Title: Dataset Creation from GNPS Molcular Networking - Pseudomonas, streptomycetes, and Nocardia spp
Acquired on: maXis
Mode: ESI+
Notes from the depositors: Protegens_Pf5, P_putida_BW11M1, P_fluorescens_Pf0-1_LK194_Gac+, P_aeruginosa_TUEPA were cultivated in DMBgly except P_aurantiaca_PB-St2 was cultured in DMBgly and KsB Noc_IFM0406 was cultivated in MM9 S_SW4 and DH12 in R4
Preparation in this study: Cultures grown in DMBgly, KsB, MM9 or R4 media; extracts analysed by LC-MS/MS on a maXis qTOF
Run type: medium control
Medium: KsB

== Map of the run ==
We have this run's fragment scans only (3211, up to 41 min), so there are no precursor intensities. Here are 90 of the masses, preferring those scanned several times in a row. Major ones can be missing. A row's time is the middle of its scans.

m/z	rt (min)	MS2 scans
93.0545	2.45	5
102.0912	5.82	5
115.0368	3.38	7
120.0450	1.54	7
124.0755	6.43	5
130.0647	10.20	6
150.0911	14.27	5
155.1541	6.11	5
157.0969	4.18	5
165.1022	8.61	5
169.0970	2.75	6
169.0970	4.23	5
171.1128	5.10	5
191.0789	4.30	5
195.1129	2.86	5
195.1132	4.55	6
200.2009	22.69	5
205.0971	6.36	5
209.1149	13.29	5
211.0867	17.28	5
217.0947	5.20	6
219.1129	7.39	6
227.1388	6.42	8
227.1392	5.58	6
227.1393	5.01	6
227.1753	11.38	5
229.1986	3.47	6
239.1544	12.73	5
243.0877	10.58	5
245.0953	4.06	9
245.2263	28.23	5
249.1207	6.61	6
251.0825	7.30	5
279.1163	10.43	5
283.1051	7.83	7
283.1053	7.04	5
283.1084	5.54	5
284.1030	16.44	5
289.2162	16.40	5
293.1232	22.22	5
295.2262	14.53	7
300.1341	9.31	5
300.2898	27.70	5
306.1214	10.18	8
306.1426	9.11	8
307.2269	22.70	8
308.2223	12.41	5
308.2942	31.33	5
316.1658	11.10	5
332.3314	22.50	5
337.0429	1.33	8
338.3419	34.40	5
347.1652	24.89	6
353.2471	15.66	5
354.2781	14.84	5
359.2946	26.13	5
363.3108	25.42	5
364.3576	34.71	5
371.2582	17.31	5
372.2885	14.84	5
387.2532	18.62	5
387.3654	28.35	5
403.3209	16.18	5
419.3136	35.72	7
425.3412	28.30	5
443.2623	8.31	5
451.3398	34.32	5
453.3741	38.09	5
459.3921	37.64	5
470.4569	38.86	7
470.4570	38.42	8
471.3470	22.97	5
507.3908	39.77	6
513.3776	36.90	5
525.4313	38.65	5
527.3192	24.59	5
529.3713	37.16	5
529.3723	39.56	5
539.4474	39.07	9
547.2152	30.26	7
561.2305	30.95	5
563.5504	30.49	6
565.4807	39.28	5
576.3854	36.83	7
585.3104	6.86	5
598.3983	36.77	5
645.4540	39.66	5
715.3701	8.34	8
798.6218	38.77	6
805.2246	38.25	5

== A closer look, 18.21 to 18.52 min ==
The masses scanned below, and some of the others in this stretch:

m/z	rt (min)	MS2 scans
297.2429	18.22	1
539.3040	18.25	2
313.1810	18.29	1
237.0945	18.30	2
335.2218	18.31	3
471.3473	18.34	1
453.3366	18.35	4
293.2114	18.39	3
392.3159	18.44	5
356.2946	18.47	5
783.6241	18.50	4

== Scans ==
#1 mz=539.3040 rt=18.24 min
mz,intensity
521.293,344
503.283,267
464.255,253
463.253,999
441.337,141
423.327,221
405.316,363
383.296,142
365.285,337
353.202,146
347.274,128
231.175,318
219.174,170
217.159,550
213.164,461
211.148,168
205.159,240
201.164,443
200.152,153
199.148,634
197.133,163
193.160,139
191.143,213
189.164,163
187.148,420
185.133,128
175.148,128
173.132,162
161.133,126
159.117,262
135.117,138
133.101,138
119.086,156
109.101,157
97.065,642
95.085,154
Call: Ion formula probably C29H47O7S+. Estimated probability 0.85.
Fragment ions: 521.293 C29H45O6S+ (H2O lost) | 503.283 C29H43O5S+ (2 H2O lost) | 463.253 C26H39O5S+ (C3H8O2 lost) | 441.337 C29H45O3+ (H2O4S lost) | 383.296 C26H39O2+ (C3H8O5S lost) | 365.285 C26H37O+ | 347.274 C26H35+ | 231.175 C16H23O+ | 219.174 C15H23O+ | 217.159 C15H21O+ | 213.164 C16H21+ | 211.148 C16H19+ | 205.159 C14H21O+ | 201.164 C15H21+ | 199.148 C15H19+ | 197.133 C15H17+ | 193.160 C13H21O+ | 191.143 C13H19O+ | 189.164 C14H21+ | 187.148 C14H19+ | 185.133 C14H17+ | 175.148 C13H19+ | 173.132 C13H17+ | 161.133 C12H17+ | 159.117 C12H15+ | 135.117 C10H15+ | 133.101 C10H13+ | 119.086 C9H11+ | 109.101 C8H13+ | 97.065 C6H9O+ | 95.085 C7H11+

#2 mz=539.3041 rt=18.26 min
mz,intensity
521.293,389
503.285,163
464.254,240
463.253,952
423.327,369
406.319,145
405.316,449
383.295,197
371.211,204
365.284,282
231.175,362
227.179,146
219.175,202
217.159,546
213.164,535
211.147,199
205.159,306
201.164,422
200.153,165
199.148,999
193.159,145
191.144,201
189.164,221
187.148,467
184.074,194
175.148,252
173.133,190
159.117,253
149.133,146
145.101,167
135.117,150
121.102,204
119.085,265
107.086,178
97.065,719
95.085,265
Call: Ion formula probably C29H47O7S+. Estimated probability 0.85.
Fragment ions: 521.293 C29H45O6S+ (H2O lost) | 503.285 C29H43O5S+ (2 H2O lost) | 463.253 C26H39O5S+ (C3H8O2 lost) | 383.295 C26H39O2+ (C3H8O5S lost) | 371.211 C16H35O7S+ (C13H12 lost) | 365.284 C26H37O+ | 231.175 C16H23O+ | 219.175 C15H23O+ | 217.159 C15H21O+ | 213.164 C16H21+ | 205.159 C14H21O+ | 201.164 C15H21+ | 199.148 C15H19+ | 193.159 C13H21O+ | 191.144 C13H19O+ | 189.164 C14H21+ | 187.148 C14H19+ | 175.148 C13H19+ | 173.133 C13H17+ | 159.117 C12H15+ | 149.133 C11H17+ | 145.101 C11H13+ | 135.117 C10H15+ | 121.102 C9H13+ | 119.085 C9H11+ | 107.086 C8H11+ | 97.065 C6H9O+ | 95.085 C7H11+

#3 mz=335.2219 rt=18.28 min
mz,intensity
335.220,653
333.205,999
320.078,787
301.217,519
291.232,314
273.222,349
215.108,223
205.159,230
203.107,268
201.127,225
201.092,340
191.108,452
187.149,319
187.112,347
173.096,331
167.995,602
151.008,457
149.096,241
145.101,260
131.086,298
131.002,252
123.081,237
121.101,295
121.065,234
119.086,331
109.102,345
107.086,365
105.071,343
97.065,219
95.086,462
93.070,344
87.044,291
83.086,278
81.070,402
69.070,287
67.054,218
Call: Mass differences fit CO2 to 291.232. Fragments with one fitting formula: 145.101 C11H13+, 131.086 C10H11+, 123.081 C8H11O+, 121.101 C9H13+, 119.086 C9H11+, 109.102 C8H13+, 107.086 C8H11+, 105.071 C8H9+, 95.086 C7H11+, 93.070 C7H9+, 87.044 C4H7O2+, 83.086 C6H11+, 81.070 C6H9+, 69.070 C5H9+, 67.054 C5H7+. No confident formula. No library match.

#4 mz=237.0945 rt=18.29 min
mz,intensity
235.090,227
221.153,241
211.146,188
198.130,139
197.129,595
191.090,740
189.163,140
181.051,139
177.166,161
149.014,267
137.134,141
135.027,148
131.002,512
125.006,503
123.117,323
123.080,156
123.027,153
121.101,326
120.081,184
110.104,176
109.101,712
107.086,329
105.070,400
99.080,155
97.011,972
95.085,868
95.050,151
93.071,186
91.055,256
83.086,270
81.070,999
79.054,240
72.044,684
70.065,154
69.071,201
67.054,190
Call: Mass differences fit CH2O2 to 191.090. Fragments with one fitting formula: 123.117 C9H15+, 121.101 C9H13+, 109.101 C8H13+, 107.086 C8H11+, 105.070 C8H9+, 95.085 C7H11+, 95.050 C6H7O+, 93.071 C7H9+, 91.055 C7H7+, 83.086 C6H11+, 81.070 C6H9+, 79.054 C6H7+, 72.044 C3H6NO+, 70.065 C4H8N+, 67.054 C5H7+. No confident formula. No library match.

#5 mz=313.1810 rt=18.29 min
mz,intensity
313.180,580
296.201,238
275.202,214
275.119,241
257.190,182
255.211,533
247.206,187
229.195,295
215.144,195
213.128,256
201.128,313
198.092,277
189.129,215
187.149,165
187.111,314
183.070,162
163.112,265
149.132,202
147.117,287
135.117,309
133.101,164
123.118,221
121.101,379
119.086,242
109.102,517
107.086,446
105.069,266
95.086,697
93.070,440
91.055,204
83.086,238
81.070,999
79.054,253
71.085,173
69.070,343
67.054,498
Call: Fragments with one fitting formula: 163.112 C11H15O+, 149.132 C11H17+, 147.117 C11H15+, 135.117 C10H15+, 133.101 C10H13+, 121.101 C9H13+, 119.086 C9H11+, 109.102 C8H13+, 107.086 C8H11+, 105.069 C8H9+, 95.086 C7H11+, 93.070 C7H9+, 91.055 C7H7+, 83.086 C6H11+, 81.070 C6H9+, 79.054 C6H7+, 71.085 C5H11+, 69.070 C5H9+, 67.054 C5H7+. No confident formula. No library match.

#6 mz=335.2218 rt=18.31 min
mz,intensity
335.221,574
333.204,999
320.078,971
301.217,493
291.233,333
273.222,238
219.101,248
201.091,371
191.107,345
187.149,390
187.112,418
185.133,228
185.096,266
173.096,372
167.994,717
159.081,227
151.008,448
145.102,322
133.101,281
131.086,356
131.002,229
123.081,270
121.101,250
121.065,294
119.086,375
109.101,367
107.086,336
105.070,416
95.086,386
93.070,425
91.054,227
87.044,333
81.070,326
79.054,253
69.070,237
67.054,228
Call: Ion C20H31O4+, likely [M+H]+ of C20H30O4; structure open. Estimated probability 0.82.
Fragment ions: 335.221 precursor | 291.233 C19H31O2+ (CO2 lost) | 273.222 C19H29O+ (CH2O3 lost) | 219.101 C13H15O3+ (C7H16O lost) | 191.107 C12H15O2+ (C8H16O2 lost) | 187.149 C14H19+ (C6H12O4 lost) | 187.112 C13H15O+ (C7H16O3 lost) | 185.133 C14H17+ (C6H14O4 lost) | 173.096 C12H13O+ (C8H18O3 lost) | 159.081 C11H11O+ (C9H20O3 lost) | 145.102 C11H13+ (C9H18O4 lost) | 133.101 C10H13+ | 131.086 C10H11+ | 123.081 C8H11O+ | 121.101 C9H13+ | 121.065 C8H9O+ | 119.086 C9H11+ | 109.101 C8H13+ | 107.086 C8H11+ | 105.070 C8H9+ | 95.086 C7H11+ | 93.070 C7H9+ | 91.054 C7H7+ | 87.044 C4H7O2+ | 81.070 C6H9+ | 79.054 C6H7+ | 69.070 C5H9+ | 67.054 C5H7+

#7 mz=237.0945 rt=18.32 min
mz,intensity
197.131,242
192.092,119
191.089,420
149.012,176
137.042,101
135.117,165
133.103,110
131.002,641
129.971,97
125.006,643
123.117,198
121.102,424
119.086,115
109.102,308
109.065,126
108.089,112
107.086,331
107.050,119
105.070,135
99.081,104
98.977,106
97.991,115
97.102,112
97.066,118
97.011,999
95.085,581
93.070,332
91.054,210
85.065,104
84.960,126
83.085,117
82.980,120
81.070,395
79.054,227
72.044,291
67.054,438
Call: Ion formula probably C13H17O2S+. Estimated probability 0.66.
Fragment ions: 191.089 C12H15S+ (CH2O2 lost) | 137.042 C8H9S+ (C5H8O2 lost) | 135.117 C10H15+ (C3H2O2S lost) | 125.006 C6H5OS+ (C7H12O lost) | 123.117 C9H15+ (C4H2O2S lost) | 121.102 C9H13+ (C4H4O2S lost) | 119.086 C9H11+ (C4H6O2S lost) | 109.102 C8H13+ (C5H4O2S lost) | 109.065 C7H9O+ (C6H8OS lost) | 107.086 C8H11+ (C5H6O2S lost) | 107.050 C7H7O+ (C6H10OS lost) | 105.070 C8H9+ (C5H8O2S lost) | 99.081 C6H11O+ (C7H6OS lost) | 97.102 C7H13+ (C6H4O2S lost) | 97.066 C6H9O+ (C7H8OS lost) | 97.011 C5H5S+ (C8H12O2 lost) | 95.085 C7H11+ (C6H6O2S lost) | 93.070 C7H9+ (C6H8O2S lost) | 91.054 C7H7+ (C6H10O2S lost) | 85.065 C5H9O+ (C8H8OS lost) | 83.085 C6H11+ (C7H6O2S lost) | 81.070 C6H9+ (C7H8O2S lost) | 79.054 C6H7+ (C7H10O2S lost) | 67.054 C5H7+ (C8H10O2S lost)

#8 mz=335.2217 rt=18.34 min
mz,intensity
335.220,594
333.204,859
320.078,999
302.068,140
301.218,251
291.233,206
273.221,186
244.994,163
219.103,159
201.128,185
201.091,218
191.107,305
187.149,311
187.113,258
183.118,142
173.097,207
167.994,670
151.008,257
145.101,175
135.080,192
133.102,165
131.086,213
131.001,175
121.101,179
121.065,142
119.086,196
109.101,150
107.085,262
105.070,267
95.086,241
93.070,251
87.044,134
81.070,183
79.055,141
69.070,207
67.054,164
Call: Composition C20H31O4+; not identified further. Estimated probability 0.94.
Fragment ions: 335.220 precursor | 291.233 C19H31O2+ (CO2 lost) | 273.221 C19H29O+ (CH2O3 lost) | 201.128 C14H17O+ (C6H14O3 lost) | 191.107 C12H15O2+ (C8H16O2 lost) | 187.149 C14H19+ (C6H12O4 lost) | 187.113 C13H15O+ (C7H16O3 lost) | 183.118 C14H15+ | 173.097 C12H13O+ (C8H18O3 lost) | 145.101 C11H13+ (C9H18O4 lost) | 135.080 C9H11O+ | 133.102 C10H13+ | 131.086 C10H11+ | 121.101 C9H13+ | 121.065 C8H9O+ | 119.086 C9H11+ | 109.101 C8H13+ | 107.085 C8H11+ | 105.070 C8H9+ | 95.086 C7H11+ | 93.070 C7H9+ | 87.044 C4H7O2+ | 81.070 C6H9+ | 79.055 C6H7+ | 69.070 C5H9+ | 67.054 C5H7+

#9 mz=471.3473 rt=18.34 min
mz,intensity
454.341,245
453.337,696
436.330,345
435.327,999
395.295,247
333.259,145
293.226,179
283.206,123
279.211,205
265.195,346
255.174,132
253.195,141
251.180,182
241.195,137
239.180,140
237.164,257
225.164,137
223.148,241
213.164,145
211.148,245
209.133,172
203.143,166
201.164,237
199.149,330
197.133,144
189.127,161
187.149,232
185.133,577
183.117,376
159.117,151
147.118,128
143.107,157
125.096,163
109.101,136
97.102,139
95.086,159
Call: Composition C30H47O4+; not identified further. Estimated probability 0.99.
Fragment ions: 453.337 C30H45O3+ (H2O lost) | 435.327 C30H43O2+ (2 H2O lost) | 395.295 C27H39O2+ (C3H8O2 lost) | 293.226 C22H29+ (C8H18O4 lost) | 283.206 C20H27O+ (C10H20O3 lost) | 279.211 C21H27+ (C9H20O4 lost) | 265.195 C20H25+ | 255.174 C18H23O+ | 253.195 C19H25+ | 251.180 C19H23+ | 241.195 C18H25+ | 239.180 C18H23+ | 237.164 C18H21+ | 225.164 C17H21+ | 223.148 C17H19+ | 213.164 C16H21+ | 211.148 C16H19+ | 209.133 C16H17+ | 203.143 C14H19O+ | 201.164 C15H21+ | 199.149 C15H19+ | 197.133 C15H17+ | 189.127 C13H17O+ | 187.149 C14H19+ | 185.133 C14H17+ | 183.117 C14H15+ | 159.117 C12H15+ | 147.118 C11H15+ | 143.107 C8H15O2+ | 125.096 C8H13O+ | 109.101 C8H13+ | 97.102 C7H13+ | 95.086 C7H11+

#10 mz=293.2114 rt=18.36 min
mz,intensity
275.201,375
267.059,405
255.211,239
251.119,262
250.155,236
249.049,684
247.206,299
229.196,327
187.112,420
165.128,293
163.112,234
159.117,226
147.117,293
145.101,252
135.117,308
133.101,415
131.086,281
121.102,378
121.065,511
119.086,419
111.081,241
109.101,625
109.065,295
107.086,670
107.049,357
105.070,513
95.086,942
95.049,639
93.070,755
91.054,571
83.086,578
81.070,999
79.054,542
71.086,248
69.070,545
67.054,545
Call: Composition C18H29O3+; not identified further. Estimated probability 1.00. Class: Fatty Acyls.
Fragment ions: 275.201 C18H27O2+ (H2O lost) | 247.206 C17H27O+ (CH2O2 lost) | 229.196 C17H25+ (CH2O2 + H2O lost) | 165.128 C11H17O+ (C7H12O2 lost) | 163.112 C11H15O+ (C7H14O2 lost) | 159.117 C12H15+ (C6H14O3 lost) | 147.117 C11H15+ (C7H14O3 lost) | 145.101 C11H13+ (C7H16O3 lost) | 135.117 C10H15+ (C8H14O3 lost) | 133.101 C10H13+ (C8H16O3 lost) | 131.086 C10H11+ (C8H18O3 lost) | 121.102 C9H13+ (C9H16O3 lost) | 121.065 C8H9O+ (C10H20O2 lost) | 119.086 C9H11+ (C9H18O3 lost) | 111.081 C7H11O+ (C11H18O2 lost) | 109.101 C8H13+ (C10H16O3 lost) | 109.065 C7H9O+ (C11H20O2 lost) | 107.086 C8H11+ (C10H18O3 lost) | 107.049 C7H7O+ (C11H22O2 lost) | 105.070 C8H9+ (C10H20O3 lost) | 95.086 C7H11+ (C11H18O3 lost) | 95.049 C6H7O+ (C12H22O2 lost) | 93.070 C7H9+ | 91.054 C7H7+ | 83.086 C6H11+ | 81.070 C6H9+ | 79.054 C6H7+ | 71.086 C5H11+ | 69.070 C5H9+ | 67.054 C5H7+

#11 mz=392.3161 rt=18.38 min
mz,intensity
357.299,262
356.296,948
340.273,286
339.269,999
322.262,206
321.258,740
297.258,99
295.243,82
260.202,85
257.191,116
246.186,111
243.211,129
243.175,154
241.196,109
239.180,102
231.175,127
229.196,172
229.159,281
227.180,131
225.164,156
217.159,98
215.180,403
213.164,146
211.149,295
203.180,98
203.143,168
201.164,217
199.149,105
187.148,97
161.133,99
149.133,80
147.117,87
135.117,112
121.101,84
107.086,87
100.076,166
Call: Composition C24H42NO3+; not identified further. Estimated probability 0.93. Class: Steroids and steroid derivatives.
Fragment ions: 356.296 C24H38NO+ (2 H2O lost) | 339.269 C24H35O+ (2 H2O + NH3 lost) | 321.258 C24H33+ | 297.258 C22H33+ | 295.243 C22H31+ | 260.202 C17H26NO+ (C7H16O2 lost) | 246.186 C16H24NO+ (C8H18O2 lost) | 243.211 C18H27+ (C6H15NO3 lost) | 231.175 C16H23O+ (C8H19NO2 lost) | 229.196 C17H25+ (C7H17NO3 lost) | 217.159 C15H21O+ (C9H21NO2 lost) | 215.180 C16H23+ (C8H19NO3 lost) | 213.164 C16H21+ | 211.149 C16H19+ | 203.180 C15H23+ (C9H19NO3 lost) | 203.143 C14H19O+ (C10H23NO2 lost) | 201.164 C15H21+ (C9H21NO3 lost) | 199.149 C15H19+ | 187.148 C14H19+ | 161.133 C12H17+ | 149.133 C11H17+ | 147.117 C11H15+ | 135.117 C10H15+ | 121.101 C9H13+ | 107.086 C8H11+ | 100.076 C5H10NO+

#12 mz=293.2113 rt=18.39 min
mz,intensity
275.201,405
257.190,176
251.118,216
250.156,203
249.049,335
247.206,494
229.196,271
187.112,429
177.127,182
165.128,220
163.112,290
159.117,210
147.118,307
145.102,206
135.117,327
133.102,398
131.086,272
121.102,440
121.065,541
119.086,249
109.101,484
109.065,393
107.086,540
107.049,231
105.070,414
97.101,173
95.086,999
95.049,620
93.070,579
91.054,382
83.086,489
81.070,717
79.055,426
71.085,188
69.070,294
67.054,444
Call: Composition C18H29O3+; not identified further. Estimated probability 1.00. Class: Fatty Acyls.
Fragment ions: 275.201 C18H27O2+ (H2O lost) | 257.190 C18H25O+ (2 H2O lost) | 250.156 C15H22O3+• | 247.206 C17H27O+ (CH2O2 lost) | 229.196 C17H25+ (CH2O2 + H2O lost) | 177.127 C12H17O+ (C6H12O2 lost) | 165.128 C11H17O+ (C7H12O2 lost) | 163.112 C11H15O+ (C7H14O2 lost) | 159.117 C12H15+ (C6H14O3 lost) | 147.118 C11H15+ (C7H14O3 lost) | 145.102 C11H13+ (C7H16O3 lost) | 135.117 C10H15+ (C8H14O3 lost) | 133.102 C10H13+ (C8H16O3 lost) | 131.086 C10H11+ (C8H18O3 lost) | 121.102 C9H13+ (C9H16O3 lost) | 121.065 C8H9O+ (C10H20O2 lost) | 119.086 C9H11+ (C9H18O3 lost) | 109.101 C8H13+ (C10H16O3 lost) | 109.065 C7H9O+ (C11H20O2 lost) | 107.086 C8H11+ (C10H18O3 lost) | 107.049 C7H7O+ (C11H22O2 lost) | 105.070 C8H9+ (C10H20O3 lost) | 97.101 C7H13+ (C11H16O3 lost) | 95.086 C7H11+ (C11H18O3 lost) | 95.049 C6H7O+ (C12H22O2 lost) | 93.070 C7H9+ | 91.054 C7H7+ | 83.086 C6H11+ | 81.070 C6H9+ | 79.055 C6H7+ | 71.085 C5H11+ | 69.070 C5H9+ | 67.054 C5H7+

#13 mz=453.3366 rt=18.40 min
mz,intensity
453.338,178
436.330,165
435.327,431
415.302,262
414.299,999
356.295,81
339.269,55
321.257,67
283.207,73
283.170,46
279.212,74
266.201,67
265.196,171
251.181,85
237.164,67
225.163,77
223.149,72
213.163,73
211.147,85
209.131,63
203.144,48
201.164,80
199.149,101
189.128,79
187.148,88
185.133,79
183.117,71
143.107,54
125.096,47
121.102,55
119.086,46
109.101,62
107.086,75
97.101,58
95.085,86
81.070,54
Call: Ion formula probably C30H45O3+.

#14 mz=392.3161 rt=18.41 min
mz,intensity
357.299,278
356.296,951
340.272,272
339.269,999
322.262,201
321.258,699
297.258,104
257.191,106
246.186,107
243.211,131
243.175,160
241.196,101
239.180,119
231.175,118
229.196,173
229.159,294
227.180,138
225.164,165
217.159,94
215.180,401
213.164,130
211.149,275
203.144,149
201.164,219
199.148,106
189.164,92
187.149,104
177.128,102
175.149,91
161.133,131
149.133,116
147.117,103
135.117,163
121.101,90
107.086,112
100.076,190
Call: Composition C24H42NO3+; not identified further. Estimated probability 0.93. Class: Steroids and steroid derivatives.
Fragment ions: 356.296 C24H38NO+ (2 H2O lost) | 339.269 C24H35O+ (2 H2O + NH3 lost) | 321.258 C24H33+ | 297.258 C22H33+ | 246.186 C16H24NO+ (C8H18O2 lost) | 243.211 C18H27+ (C6H15NO3 lost) | 231.175 C16H23O+ (C8H19NO2 lost) | 229.196 C17H25+ (C7H17NO3 lost) | 217.159 C15H21O+ (C9H21NO2 lost) | 215.180 C16H23+ (C8H19NO3 lost) | 213.164 C16H21+ | 211.149 C16H19+ | 203.144 C14H19O+ (C10H23NO2 lost) | 201.164 C15H21+ (C9H21NO3 lost) | 199.148 C15H19+ | 189.164 C14H21+ | 187.149 C14H19+ | 177.128 C12H17O+ | 175.149 C13H19+ | 161.133 C12H17+ | 149.133 C11H17+ | 147.117 C11H15+ | 135.117 C10H15+ | 121.101 C9H13+ | 107.086 C8H11+ | 100.076 C5H10NO+

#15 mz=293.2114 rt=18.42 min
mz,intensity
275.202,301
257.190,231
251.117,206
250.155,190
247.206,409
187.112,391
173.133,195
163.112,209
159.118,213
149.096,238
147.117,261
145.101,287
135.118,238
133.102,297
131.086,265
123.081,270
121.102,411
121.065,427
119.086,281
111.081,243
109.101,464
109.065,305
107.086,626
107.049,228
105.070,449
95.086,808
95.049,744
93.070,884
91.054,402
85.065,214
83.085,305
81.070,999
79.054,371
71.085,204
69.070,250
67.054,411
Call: Composition C18H29O3+; not identified further. Estimated probability 1.00. Class: Fatty Acyls.
Fragment ions: 275.202 C18H27O2+ (H2O lost) | 257.190 C18H25O+ (2 H2O lost) | 247.206 C17H27O+ (CH2O2 lost) | 173.133 C13H17+ (C5H12O3 lost) | 163.112 C11H15O+ (C7H14O2 lost) | 159.118 C12H15+ (C6H14O3 lost) | 149.096 C10H13O+ (C8H16O2 lost) | 147.117 C11H15+ (C7H14O3 lost) | 145.101 C11H13+ (C7H16O3 lost) | 135.118 C10H15+ (C8H14O3 lost) | 133.102 C10H13+ (C8H16O3 lost) | 131.086 C10H11+ (C8H18O3 lost) | 123.081 C8H11O+ (C10H18O2 lost) | 121.102 C9H13+ (C9H16O3 lost) | 121.065 C8H9O+ (C10H20O2 lost) | 119.086 C9H11+ (C9H18O3 lost) | 111.081 C7H11O+ (C11H18O2 lost) | 109.101 C8H13+ (C10H16O3 lost) | 109.065 C7H9O+ (C11H20O2 lost) | 107.086 C8H11+ (C10H18O3 lost) | 107.049 C7H7O+ (C11H22O2 lost) | 105.070 C8H9+ (C10H20O3 lost) | 95.086 C7H11+ (C11H18O3 lost) | 95.049 C6H7O+ (C12H22O2 lost) | 93.070 C7H9+ | 91.054 C7H7+ | 85.065 C5H9O+ | 83.085 C6H11+ | 81.070 C6H9+ | 79.054 C6H7+ | 71.085 C5H11+ | 69.070 C5H9+ | 67.054 C5H7+

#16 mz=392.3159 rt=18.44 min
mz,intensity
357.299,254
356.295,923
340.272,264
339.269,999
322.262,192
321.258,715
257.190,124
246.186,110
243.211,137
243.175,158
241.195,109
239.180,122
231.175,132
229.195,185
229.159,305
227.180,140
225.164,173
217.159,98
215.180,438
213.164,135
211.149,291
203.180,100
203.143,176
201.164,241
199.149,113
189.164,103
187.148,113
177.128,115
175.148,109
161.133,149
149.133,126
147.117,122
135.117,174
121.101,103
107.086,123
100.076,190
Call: Composition C24H42NO3+; not identified further. Estimated probability 0.93. Class: Steroids and steroid derivatives.
Fragment ions: 356.295 C24H38NO+ (2 H2O lost) | 339.269 C24H35O+ (2 H2O + NH3 lost) | 321.258 C24H33+ | 246.186 C16H24NO+ (C8H18O2 lost) | 243.211 C18H27+ (C6H15NO3 lost) | 231.175 C16H23O+ (C8H19NO2 lost) | 229.195 C17H25+ (C7H17NO3 lost) | 217.159 C15H21O+ (C9H21NO2 lost) | 215.180 C16H23+ (C8H19NO3 lost) | 213.164 C16H21+ | 211.149 C16H19+ | 203.180 C15H23+ (C9H19NO3 lost) | 203.143 C14H19O+ (C10H23NO2 lost) | 201.164 C15H21+ (C9H21NO3 lost) | 199.149 C15H19+ | 189.164 C14H21+ | 187.148 C14H19+ | 177.128 C12H17O+ | 175.148 C13H19+ | 161.133 C12H17+ | 149.133 C11H17+ | 147.117 C11H15+ | 135.117 C10H15+ | 121.101 C9H13+ | 107.086 C8H11+ | 100.076 C5H10NO+

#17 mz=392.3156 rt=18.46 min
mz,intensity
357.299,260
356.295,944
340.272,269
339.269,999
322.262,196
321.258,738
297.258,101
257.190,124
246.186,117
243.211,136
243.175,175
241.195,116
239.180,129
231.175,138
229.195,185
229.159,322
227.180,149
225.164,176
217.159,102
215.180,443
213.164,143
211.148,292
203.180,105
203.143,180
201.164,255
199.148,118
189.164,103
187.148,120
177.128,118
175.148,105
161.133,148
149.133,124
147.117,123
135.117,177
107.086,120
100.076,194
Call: Composition C24H42NO3+; not identified further. Estimated probability 0.93. Class: Steroids and steroid derivatives.
Fragment ions: 356.295 C24H38NO+ (2 H2O lost) | 339.269 C24H35O+ (2 H2O + NH3 lost) | 321.258 C24H33+ | 297.258 C22H33+ | 246.186 C16H24NO+ (C8H18O2 lost) | 243.211 C18H27+ (C6H15NO3 lost) | 231.175 C16H23O+ (C8H19NO2 lost) | 229.195 C17H25+ (C7H17NO3 lost) | 217.159 C15H21O+ (C9H21NO2 lost) | 215.180 C16H23+ (C8H19NO3 lost) | 213.164 C16H21+ | 211.148 C16H19+ | 203.180 C15H23+ (C9H19NO3 lost) | 203.143 C14H19O+ (C10H23NO2 lost) | 201.164 C15H21+ (C9H21NO3 lost) | 199.148 C15H19+ | 189.164 C14H21+ | 187.148 C14H19+ | 177.128 C12H17O+ | 175.148 C13H19+ | 161.133 C12H17+ | 149.133 C11H17+ | 147.117 C11H15+ | 135.117 C10H15+ | 107.086 C8H11+ | 100.076 C5H10NO+

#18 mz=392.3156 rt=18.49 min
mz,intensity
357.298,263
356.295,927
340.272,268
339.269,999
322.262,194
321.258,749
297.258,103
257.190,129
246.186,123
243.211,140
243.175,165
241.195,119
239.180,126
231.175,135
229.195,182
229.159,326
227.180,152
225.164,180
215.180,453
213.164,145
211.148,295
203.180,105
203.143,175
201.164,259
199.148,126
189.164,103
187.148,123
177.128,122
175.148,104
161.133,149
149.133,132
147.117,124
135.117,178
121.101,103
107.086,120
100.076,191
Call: Composition C24H42NO3+; not identified further. Estimated probability 0.93. Class: Steroids and steroid derivatives.
Fragment ions: 356.295 C24H38NO+ (2 H2O lost) | 339.269 C24H35O+ (2 H2O + NH3 lost) | 321.258 C24H33+ | 297.258 C22H33+ | 246.186 C16H24NO+ (C8H18O2 lost) | 243.211 C18H27+ (C6H15NO3 lost) | 231.175 C16H23O+ (C8H19NO2 lost) | 229.195 C17H25+ (C7H17NO3 lost) | 215.180 C16H23+ (C8H19NO3 lost) | 213.164 C16H21+ | 211.148 C16H19+ | 203.180 C15H23+ (C9H19NO3 lost) | 203.143 C14H19O+ (C10H23NO2 lost) | 201.164 C15H21+ (C9H21NO3 lost) | 199.148 C15H19+ | 189.164 C14H21+ | 187.148 C14H19+ | 177.128 C12H17O+ | 175.148 C13H19+ | 161.133 C12H17+ | 149.133 C11H17+ | 147.117 C11H15+ | 135.117 C10H15+ | 121.101 C9H13+ | 107.086 C8H11+ | 100.076 C5H10NO+

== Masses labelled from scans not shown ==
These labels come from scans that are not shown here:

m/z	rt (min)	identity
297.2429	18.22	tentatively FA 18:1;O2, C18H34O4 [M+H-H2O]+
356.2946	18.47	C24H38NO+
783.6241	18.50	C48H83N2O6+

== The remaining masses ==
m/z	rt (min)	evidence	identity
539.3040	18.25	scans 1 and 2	tentatively C29H47O7S+
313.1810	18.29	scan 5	no label
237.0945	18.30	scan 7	tentatively C13H17O2S+
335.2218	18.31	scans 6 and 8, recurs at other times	probably C20H30O4 [M+H]+ (perhaps background, or a peak's tail)
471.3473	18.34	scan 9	C30H47O4+
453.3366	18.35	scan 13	tentatively C30H45O3+
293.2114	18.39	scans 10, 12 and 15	C18H29O3+
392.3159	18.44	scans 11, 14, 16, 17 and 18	C24H42NO3+